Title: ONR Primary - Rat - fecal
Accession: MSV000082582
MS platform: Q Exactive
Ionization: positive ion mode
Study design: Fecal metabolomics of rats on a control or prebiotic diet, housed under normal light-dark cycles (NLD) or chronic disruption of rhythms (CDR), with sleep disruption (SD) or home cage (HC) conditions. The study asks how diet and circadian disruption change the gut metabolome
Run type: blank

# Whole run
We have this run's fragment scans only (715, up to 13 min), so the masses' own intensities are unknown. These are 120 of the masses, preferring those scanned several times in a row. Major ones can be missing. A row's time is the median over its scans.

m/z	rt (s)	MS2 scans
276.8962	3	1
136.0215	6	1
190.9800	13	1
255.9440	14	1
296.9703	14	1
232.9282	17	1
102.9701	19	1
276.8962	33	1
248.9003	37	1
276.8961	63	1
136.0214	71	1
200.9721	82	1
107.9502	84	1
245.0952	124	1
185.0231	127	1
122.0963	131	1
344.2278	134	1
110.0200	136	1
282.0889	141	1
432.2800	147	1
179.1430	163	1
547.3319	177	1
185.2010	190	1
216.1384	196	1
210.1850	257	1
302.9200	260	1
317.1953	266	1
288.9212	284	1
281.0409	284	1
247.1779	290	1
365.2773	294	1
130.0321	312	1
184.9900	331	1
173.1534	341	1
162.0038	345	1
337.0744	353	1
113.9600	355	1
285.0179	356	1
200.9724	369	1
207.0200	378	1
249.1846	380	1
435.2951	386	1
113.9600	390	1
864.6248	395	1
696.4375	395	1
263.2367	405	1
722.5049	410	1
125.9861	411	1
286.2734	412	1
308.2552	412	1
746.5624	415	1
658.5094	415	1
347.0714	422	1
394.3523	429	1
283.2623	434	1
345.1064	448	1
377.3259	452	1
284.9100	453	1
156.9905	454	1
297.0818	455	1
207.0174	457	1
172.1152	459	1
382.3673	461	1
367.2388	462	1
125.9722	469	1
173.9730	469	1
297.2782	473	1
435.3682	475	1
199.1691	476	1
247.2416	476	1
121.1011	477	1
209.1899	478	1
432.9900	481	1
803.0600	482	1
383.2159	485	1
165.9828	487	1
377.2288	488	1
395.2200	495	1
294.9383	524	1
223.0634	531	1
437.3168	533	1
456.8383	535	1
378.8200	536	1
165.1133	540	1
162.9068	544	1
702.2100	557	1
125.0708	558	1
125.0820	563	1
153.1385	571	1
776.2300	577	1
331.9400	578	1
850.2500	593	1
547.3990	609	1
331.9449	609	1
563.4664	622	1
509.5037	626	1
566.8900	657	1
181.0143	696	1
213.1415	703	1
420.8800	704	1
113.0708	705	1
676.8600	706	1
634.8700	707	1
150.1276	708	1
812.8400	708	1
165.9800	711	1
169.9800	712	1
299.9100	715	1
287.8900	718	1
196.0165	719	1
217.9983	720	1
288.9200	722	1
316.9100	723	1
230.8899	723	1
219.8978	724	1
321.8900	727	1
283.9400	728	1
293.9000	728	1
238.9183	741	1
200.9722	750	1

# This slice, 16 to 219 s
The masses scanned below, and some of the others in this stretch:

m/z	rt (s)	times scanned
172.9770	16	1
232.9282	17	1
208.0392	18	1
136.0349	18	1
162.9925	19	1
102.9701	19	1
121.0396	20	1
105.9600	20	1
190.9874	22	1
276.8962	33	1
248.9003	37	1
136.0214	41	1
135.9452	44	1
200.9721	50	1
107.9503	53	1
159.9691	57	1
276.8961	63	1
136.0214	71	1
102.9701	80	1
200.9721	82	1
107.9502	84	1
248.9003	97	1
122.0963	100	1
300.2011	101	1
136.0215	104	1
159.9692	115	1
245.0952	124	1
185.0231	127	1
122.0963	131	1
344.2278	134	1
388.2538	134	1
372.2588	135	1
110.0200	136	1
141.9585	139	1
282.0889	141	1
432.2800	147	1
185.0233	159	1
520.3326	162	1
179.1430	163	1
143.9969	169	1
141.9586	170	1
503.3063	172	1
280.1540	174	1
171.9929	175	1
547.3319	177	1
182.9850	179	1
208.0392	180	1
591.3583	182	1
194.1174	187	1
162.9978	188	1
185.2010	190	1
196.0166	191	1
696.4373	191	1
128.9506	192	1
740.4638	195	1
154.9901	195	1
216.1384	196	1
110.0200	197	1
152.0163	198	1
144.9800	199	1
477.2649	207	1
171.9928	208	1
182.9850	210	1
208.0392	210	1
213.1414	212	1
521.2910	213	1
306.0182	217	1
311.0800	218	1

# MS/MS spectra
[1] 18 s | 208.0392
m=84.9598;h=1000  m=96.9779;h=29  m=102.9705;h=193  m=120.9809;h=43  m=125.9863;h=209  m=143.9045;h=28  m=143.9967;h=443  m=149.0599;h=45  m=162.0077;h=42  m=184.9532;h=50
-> Likely calcium adduct ion: CaC7H10N3O2+. Estimated probability 0.80.

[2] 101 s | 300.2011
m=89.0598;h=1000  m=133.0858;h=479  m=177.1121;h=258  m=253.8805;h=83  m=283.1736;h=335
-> C12H26O7, seen as [M+NH4]+; assigned to Hexaethylene glycol, OCCOCCOCCOCCOCCOCCO. Estimated probability 0.94. Likely class: Organooxygen compounds.
Possible structures for C12H26O7 [M+NH4]+ (probability): Hexaethylene glycol, OCCOCCOCCOCCOCCOCCO, p=94%; something else, p=6%
Annotated peaks: 133.0858 C6H13O3+ (piece *CCOCCOCCO); 89.0598 C4H9O2+ (piece *CCOCCO)

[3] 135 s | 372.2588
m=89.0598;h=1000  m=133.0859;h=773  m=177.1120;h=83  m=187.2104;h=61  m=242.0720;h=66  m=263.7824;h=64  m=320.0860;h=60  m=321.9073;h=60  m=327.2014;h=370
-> Likely formula C16H34O8 ([M+NH4]+, ion C16H38NO8+). Estimated probability 0.93. Likely class: Organooxygen compounds.
Possible structures for C16H34O8 [M+NH4]+ (probability): CCOCCOCCOCCOCCOCCOCCOCCO, p=20%; something else, p=80%
Annotated peaks: 327.2014 C14H31O8+ loss of C2H7N; 177.1120 C8H17O4+; 133.0859 C6H13O3+; 89.0598 C4H9O2+

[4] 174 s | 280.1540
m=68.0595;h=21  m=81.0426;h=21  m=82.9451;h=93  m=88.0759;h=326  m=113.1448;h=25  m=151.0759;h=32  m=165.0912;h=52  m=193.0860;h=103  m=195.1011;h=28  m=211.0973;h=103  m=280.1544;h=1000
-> Tentative composition C15H22NO4+. Estimated probability 0.89.
Annotated peaks: 280.1544 C15H22NO4+ (precursor); 211.0973 C11H15O4+ loss of C4H7N; 195.1011 C11H15O3+ loss of C4H7NO; 193.0860 C11H13O3+ loss of C4H9NO; 165.0912 C10H13O2+; 151.0759 C9H11O2+; 88.0759 C4H10NO+

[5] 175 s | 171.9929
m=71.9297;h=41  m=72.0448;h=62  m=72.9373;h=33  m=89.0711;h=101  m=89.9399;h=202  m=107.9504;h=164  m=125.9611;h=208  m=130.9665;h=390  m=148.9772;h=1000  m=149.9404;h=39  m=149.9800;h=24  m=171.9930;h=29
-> Likely inorganic or metal-containing ion. Estimated probability 0.80.

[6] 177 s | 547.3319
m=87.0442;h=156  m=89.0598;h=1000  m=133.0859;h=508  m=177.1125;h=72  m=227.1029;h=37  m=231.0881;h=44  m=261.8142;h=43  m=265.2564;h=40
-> Likely dodecaethylene glycol, OCCOCCOCCOCCOCCOCCOCCOCCOCCOCCOCCOCCO (C24H50O13, [M+H]+). Estimated probability 0.84.
Possible structures for C24H50O13 [M+H]+ (probability): dodecaethylene glycol, OCCOCCOCCOCCOCCOCCOCCOCCOCCOCCOCCOCCO, p=84%; something else, p=16%
Annotated peaks: 177.1125 C8H17O4+ (piece *CCOCCOCCOCCO); 133.0859 C6H13O3+ (piece *CCOCCOCCO); 89.0598 C4H9O2+ (piece *CCOCCO); 87.0442 C4H7O2+

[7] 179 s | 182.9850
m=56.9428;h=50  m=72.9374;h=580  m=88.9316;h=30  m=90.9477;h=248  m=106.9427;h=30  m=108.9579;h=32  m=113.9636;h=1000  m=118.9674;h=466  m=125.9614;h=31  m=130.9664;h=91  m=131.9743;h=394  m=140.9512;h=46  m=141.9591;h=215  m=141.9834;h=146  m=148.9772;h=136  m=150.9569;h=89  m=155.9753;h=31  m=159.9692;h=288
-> Likely inorganic or metal-containing ion. Estimated probability 0.80.

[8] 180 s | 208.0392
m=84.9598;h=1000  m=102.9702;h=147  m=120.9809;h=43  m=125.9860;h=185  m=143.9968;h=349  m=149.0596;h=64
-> Likely calcium adduct ion: CaC7H10N3O2+. Estimated probability 0.80.

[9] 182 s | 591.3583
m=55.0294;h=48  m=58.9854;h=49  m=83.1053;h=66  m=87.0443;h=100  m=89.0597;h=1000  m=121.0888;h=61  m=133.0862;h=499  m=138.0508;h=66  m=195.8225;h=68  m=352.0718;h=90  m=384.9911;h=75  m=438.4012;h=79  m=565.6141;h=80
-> Tentative composition C26H55O14+. Another ion of the same compound would help confirm this. Estimated probability 0.53.
Annotated peaks: 133.0862 C6H13O3+; 89.0597 C4H9O2+; 87.0443 C4H7O2+

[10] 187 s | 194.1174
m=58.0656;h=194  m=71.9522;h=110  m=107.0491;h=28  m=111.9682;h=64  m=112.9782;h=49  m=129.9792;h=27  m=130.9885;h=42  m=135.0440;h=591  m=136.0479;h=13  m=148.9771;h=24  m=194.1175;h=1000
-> Likely formula C11H16NO2 ([M]+, ion C11H16NO2+). Estimated probability 0.81.
Possible structures for C11H16NO2 [M]+ (probability): (4-carboxyphenyl)methyl-trimethylazanium, C[N+](C)(C)Cc1ccc(C(=O)O)cc1, p=48%; (3-carboxyphenyl)methyl-trimethylazanium, C[N+](C)(C)Cc1cccc(C(=O)O)c1, p=3%; something else, p=49%
Annotated peaks: 194.1175 C11H16NO2+ (precursor); 135.0440 C8H7O2+ loss of C3H9N; 107.0491 C7H7O+ loss of C4H9NO; 58.0656 C3H8N+

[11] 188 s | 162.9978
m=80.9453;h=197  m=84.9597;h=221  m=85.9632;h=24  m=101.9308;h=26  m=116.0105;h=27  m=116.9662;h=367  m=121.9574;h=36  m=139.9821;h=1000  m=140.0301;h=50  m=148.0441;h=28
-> Likely inorganic or metal-containing ion. Estimated probability 0.80.

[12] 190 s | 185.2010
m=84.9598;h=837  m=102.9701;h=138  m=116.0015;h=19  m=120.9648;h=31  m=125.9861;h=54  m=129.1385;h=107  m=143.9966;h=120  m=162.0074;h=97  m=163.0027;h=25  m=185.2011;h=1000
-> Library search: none. Formula: undetermined. Losses from the precursor: C4H8 to 129.1385.

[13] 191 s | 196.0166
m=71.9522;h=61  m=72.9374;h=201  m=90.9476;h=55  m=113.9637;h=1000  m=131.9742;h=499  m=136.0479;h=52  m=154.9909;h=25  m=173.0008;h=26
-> Likely inorganic or metal-containing ion. Estimated probability 0.80.

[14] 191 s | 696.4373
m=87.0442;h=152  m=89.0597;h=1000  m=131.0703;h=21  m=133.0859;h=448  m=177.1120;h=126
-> Likely HO-PEG15-OH, OCCOCCOCCOCCOCCOCCOCCOCCOCCOCCOCCOCCOCCOCCOCCO (C30H62O16, [M+NH4]+). Estimated probability 0.89. Likely class: Organooxygen compounds.
Possible structures for C30H62O16 [M+NH4]+ (probability): HO-PEG15-OH, OCCOCCOCCOCCOCCOCCOCCOCCOCCOCCOCCOCCOCCOCCOCCO, p=89%; something else, p=11%
Annotated peaks: 177.1120 C8H17O4+ (piece *CCOCCOCCOCCO); 133.0859 C6H13O3+ (piece *CCOCCOCCO); 89.0597 C4H9O2+ (piece *CCOCCO); 87.0442 C4H7O2+

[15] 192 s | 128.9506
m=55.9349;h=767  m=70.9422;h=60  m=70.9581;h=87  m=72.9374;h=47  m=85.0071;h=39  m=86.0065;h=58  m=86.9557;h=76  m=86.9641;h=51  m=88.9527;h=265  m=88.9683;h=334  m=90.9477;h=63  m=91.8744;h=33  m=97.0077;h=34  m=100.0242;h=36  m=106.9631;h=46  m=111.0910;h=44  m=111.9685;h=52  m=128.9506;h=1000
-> Likely inorganic or metal-containing ion. Estimated probability 0.80.

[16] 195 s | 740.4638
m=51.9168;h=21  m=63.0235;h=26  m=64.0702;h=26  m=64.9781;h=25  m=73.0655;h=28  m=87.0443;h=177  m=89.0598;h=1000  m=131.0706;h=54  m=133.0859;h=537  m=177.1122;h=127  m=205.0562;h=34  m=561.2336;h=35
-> Likely HO-PEG16-OH, OCCOCCOCCOCCOCCOCCOCCOCCOCCOCCOCCOCCOCCOCCOCCOCCO (C32H66O17, [M+NH4]+). Estimated probability 0.71.
Possible structures for C32H66O17 [M+NH4]+ (probability): HO-PEG16-OH, OCCOCCOCCOCCOCCOCCOCCOCCOCCOCCOCCOCCOCCOCCOCCOCCO, p=71%; something else, p=29%
Annotated peaks: 177.1122 C8H17O4+ (piece *CCOCCOCCOCCO); 133.0859 C6H13O3+ (piece *CCOCCOCCO); 131.0706 C6H11O3+; 89.0598 C4H9O2+ (piece *CCOCCO); 87.0443 C4H7O2+

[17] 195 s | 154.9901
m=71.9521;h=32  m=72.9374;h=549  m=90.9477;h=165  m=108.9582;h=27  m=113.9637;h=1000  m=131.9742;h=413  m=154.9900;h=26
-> Likely inorganic or metal-containing ion. Estimated probability 0.80.

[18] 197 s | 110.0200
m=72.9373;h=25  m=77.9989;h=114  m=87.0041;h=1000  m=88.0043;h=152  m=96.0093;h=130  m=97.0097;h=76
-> Likely inorganic or metal-containing ion. A better scan would help confirm this. Estimated probability 0.90.

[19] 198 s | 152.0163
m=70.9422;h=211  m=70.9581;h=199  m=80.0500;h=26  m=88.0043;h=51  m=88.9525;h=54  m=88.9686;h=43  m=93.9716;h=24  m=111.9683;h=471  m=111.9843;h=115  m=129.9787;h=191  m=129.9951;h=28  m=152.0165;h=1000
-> Likely inorganic or metal-containing ion. Estimated probability 0.80.

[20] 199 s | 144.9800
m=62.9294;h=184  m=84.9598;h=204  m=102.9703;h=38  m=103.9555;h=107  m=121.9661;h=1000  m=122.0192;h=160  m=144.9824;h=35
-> Likely inorganic or metal-containing ion. Estimated probability 0.80.

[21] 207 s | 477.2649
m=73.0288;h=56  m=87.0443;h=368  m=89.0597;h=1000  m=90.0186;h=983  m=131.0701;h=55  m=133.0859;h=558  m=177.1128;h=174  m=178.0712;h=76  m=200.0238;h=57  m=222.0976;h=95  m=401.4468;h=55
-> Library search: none. Candidate ion formulas, none certain: C18H41N2O12+, score 0.14.

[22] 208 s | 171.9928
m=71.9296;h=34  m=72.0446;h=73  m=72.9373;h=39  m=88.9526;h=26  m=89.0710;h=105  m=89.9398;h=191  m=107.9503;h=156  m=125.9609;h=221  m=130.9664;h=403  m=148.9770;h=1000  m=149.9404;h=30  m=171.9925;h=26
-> Likely inorganic or metal-containing ion. Estimated probability 0.80.

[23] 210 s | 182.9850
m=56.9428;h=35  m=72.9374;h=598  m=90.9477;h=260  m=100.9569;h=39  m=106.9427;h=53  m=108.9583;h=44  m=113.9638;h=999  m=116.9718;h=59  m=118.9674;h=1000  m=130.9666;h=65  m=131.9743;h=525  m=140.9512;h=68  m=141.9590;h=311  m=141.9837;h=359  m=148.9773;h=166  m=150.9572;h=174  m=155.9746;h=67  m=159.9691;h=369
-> Likely inorganic or metal-containing ion. Estimated probability 0.80.

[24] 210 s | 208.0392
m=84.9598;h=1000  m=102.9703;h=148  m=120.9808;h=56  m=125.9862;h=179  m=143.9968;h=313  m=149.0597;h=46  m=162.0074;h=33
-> Likely calcium adduct ion: CaC7H10N3O2+. Estimated probability 0.80.

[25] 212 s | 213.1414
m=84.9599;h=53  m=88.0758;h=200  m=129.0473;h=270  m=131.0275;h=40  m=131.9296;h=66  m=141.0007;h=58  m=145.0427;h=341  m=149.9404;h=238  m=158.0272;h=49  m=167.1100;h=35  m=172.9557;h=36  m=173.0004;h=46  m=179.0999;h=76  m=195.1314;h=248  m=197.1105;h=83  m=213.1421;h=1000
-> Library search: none. Formula: undetermined. Losses from the precursor: H2O to 195.1314.

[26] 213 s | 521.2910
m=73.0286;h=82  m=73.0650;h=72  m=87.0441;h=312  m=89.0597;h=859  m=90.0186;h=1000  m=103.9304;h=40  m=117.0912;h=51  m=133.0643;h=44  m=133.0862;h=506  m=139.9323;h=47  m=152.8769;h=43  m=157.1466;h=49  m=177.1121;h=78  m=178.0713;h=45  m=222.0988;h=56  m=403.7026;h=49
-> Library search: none. Candidate ion formulas, none certain: C20H45N2O13+, score 0.13.

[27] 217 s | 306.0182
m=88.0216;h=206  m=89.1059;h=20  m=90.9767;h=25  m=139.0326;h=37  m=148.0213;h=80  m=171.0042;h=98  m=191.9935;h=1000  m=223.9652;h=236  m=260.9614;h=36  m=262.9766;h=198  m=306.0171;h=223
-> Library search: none. Candidate ion formulas, none certain: C12H8N3O5S+, score 0.38.

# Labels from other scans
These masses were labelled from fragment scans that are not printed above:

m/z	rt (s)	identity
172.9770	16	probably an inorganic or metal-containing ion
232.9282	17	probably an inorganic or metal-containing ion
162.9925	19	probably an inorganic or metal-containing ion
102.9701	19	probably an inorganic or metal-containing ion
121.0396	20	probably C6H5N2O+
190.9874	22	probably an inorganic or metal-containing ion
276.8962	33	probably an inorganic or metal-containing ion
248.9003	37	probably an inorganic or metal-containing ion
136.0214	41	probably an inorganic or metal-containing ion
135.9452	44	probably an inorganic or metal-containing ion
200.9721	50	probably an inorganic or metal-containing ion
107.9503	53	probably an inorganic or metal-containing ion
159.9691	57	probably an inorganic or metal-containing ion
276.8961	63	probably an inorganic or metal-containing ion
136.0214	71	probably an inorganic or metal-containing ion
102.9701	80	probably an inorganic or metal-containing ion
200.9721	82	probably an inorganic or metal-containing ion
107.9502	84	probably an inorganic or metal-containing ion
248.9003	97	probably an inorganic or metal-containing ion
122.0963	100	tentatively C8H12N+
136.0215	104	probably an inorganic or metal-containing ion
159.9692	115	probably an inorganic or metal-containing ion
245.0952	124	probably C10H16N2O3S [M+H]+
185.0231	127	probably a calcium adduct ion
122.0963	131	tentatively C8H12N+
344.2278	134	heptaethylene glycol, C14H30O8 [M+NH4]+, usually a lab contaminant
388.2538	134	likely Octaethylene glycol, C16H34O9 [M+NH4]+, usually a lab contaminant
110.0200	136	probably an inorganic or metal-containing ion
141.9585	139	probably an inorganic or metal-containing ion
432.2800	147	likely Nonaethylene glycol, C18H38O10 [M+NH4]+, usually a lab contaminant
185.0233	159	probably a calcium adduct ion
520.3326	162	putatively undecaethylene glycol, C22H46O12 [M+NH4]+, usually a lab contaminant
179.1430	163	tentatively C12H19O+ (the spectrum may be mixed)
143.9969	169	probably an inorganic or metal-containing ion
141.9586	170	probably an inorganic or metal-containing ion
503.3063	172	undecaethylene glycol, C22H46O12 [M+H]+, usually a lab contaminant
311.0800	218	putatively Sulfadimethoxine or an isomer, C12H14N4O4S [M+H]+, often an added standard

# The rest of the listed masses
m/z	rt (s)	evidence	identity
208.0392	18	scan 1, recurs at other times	probably a calcium adduct ion (perhaps background, or a peak's tail)
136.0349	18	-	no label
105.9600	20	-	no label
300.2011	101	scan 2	Hexaethylene glycol, C12H26O7 [M+NH4]+, usually a lab contaminant
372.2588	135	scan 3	probably C16H34O8 [M+NH4]+
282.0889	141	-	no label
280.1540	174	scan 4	tentatively C15H22NO4+
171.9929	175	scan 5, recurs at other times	probably an inorganic or metal-containing ion (perhaps background, or a peak's tail)
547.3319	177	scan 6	likely dodecaethylene glycol, C24H50O13 [M+H]+, usually a lab contaminant
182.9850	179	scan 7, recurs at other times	probably an inorganic or metal-containing ion (perhaps background, or a peak's tail)
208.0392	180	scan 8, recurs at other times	probably a calcium adduct ion (perhaps background, or a peak's tail)
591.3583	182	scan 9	tentatively C26H55O14+
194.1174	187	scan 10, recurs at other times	probably C11H16NO2 [M]+ (perhaps background, or a peak's tail)
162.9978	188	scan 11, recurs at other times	probably an inorganic or metal-containing ion (perhaps background, or a peak's tail)
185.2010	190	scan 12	no label
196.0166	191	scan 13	probably an inorganic or metal-containing ion
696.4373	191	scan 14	likely HO-PEG15-OH, C30H62O16 [M+NH4]+, usually a lab contaminant
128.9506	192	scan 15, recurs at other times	probably an inorganic or metal-containing ion (perhaps background, or a peak's tail)
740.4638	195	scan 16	likely HO-PEG16-OH, C32H66O17 [M+NH4]+, usually a lab contaminant
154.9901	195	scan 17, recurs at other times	probably an inorganic or metal-containing ion (perhaps background, or a peak's tail)
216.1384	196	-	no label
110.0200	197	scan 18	probably an inorganic or metal-containing ion
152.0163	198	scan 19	probably an inorganic or metal-containing ion
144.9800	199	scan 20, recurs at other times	probably an inorganic or metal-containing ion (perhaps background, or a peak's tail)
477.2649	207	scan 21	no label
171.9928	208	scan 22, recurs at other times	probably an inorganic or metal-containing ion (perhaps background, or a peak's tail)
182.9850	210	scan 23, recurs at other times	probably an inorganic or metal-containing ion (perhaps background, or a peak's tail)
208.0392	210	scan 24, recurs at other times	probably a calcium adduct ion (perhaps background, or a peak's tail)
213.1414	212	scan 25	no label
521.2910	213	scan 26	no label
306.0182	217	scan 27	no label